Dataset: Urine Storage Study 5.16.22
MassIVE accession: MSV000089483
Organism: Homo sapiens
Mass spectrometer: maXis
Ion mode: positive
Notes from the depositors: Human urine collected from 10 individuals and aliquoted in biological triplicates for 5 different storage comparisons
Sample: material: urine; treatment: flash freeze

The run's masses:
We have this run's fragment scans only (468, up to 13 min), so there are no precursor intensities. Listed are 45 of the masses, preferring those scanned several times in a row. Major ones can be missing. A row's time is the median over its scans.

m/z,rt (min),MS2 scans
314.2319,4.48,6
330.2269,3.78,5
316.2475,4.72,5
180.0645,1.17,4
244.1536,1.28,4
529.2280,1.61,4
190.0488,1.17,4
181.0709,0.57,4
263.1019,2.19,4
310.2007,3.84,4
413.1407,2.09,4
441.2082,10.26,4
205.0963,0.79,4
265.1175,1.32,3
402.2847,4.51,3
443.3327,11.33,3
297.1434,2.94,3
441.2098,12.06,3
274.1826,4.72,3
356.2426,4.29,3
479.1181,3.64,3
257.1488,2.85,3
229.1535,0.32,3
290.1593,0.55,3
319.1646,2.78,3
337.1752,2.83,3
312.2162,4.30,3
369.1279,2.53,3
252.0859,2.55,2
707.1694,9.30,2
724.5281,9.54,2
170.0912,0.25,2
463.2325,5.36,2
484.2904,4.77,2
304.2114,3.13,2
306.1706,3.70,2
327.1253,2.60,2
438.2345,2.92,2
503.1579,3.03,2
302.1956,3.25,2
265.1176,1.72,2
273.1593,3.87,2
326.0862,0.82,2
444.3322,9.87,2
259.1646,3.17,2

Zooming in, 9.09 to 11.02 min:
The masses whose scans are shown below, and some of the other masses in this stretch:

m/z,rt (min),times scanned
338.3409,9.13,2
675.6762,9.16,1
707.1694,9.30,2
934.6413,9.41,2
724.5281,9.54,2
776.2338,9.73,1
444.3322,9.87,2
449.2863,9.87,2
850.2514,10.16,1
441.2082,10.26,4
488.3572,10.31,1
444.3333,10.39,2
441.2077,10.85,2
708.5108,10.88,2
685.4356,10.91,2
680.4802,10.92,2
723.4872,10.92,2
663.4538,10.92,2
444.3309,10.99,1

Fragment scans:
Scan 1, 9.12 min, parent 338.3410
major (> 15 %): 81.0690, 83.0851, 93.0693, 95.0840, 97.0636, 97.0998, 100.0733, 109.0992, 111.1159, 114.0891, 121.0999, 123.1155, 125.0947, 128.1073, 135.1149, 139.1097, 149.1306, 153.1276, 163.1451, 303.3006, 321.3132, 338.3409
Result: Neutral losses: NH3 to 321.3132. Candidate ion formulas, none certain: C22H44NO+, score 0.90. If right, neutral C22H43NO, [M+H]+. If C22H44NO+: assigned product ions: 321.3132 C22H41O+, 303.3006 C22H39+, 149.1306 C11H17+, 139.1097 C9H15O+, 135.1149 C10H15+, 125.0947 C8H13O+, 123.1155 C9H15+, 121.0999 C9H13+, 111.1159 C8H15+, 109.0992 C8H13+, 97.0998 C7H13+, 97.0636 C6H9O+, 95.0840 C7H11+, 93.0693 C7H9+, 83.0851 C6H11+, 81.0690 C6H9+. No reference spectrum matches.

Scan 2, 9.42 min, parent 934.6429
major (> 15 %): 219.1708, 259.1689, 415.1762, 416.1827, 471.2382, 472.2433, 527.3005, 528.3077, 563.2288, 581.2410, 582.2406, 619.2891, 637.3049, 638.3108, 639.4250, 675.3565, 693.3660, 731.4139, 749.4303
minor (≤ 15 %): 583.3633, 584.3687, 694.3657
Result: Best ion formula, uncertain: C56H88NO10+. A better scan would help confirm this.

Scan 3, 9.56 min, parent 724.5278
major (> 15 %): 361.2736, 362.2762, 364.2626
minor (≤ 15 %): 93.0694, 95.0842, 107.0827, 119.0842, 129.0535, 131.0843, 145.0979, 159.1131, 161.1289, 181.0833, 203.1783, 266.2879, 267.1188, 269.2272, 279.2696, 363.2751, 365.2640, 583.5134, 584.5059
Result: A weak lead: PE O-36:5, C41H74NO7P, [M+H]+.
Peaks: 93.0694 = C7H9+; 95.0842 = C7H11+; 119.0842 = C9H11+; 129.0535 = C6H9O3+; 131.0843 = C10H11+; 181.0833 = C10H13O3+; 203.1783 = C15H23+; 361.2736 = C26H35N+•; 583.5134 = C36H72O3P+

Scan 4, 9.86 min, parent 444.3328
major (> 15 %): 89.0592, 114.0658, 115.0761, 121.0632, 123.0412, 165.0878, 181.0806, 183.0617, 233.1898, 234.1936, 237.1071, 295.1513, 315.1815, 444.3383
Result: Ion formula C24H46NO6+; adduct and structure open. A better scan would help confirm this.

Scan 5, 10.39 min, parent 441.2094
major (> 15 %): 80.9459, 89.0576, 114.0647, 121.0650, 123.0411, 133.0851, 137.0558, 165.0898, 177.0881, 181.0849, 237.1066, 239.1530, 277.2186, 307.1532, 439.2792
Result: Low-mass fragments fit 133.0851 C6H13O3+, 114.0647 C4H8N3O+. Possible markers: 133.0851 (polyethylene glycol unit). No formula scored well. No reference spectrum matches.

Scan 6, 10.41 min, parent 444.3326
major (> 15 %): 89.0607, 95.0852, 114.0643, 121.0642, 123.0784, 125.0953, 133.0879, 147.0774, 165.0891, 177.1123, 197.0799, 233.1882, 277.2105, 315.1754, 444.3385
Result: Ion formula C24H46NO6+; adduct and structure open. Class: Benzene and substituted derivatives. A better scan would help confirm this.
Peaks: 95.0852 = C7H11+; 121.0642 = C8H9O+; 123.0784 = C8H11O+; 125.0953 = C8H13O+; 165.0891 = C10H13O2+; 197.0799 = C10H13O4+; 233.1882 = C16H25O+

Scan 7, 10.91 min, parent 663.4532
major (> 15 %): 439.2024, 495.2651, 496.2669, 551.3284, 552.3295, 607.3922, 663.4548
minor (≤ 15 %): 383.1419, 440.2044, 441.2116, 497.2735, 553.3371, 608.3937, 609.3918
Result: Best ion formula, uncertain: C42H64O4P+. This ion alone may not settle the call.

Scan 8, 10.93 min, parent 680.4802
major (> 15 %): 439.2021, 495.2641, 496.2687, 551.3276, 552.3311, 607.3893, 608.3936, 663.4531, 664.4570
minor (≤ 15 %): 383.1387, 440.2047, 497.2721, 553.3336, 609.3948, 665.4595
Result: Best ion formula, uncertain: C42H67NO4P+. A better scan would help confirm this.

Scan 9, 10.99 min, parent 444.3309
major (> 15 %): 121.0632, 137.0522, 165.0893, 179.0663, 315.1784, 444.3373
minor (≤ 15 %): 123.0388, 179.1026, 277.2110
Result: Ion formula C24H46NO6+; adduct and structure open.
Peaks: 121.0632 = C8H9O+; 165.0893 = C10H13O2+; 315.1784 = C16H27O6+

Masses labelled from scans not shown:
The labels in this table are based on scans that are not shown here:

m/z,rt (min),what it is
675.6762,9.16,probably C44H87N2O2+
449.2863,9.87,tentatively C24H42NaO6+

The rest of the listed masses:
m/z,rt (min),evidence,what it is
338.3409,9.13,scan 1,not assigned
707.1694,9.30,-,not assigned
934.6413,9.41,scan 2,tentatively C56H88NO10+
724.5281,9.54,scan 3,"tentatively PE O-36:5, C41H74NO7P [M+H]+"
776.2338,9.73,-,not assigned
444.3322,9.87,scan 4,probably C24H46NO6+
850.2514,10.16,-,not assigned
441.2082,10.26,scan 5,not assigned
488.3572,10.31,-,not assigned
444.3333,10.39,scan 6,probably C24H46NO6+
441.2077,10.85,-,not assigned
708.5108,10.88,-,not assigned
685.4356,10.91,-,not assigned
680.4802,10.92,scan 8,tentatively C42H67NO4P+
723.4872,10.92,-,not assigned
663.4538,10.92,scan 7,tentatively C42H64O4P+
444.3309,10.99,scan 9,C24H46NO6+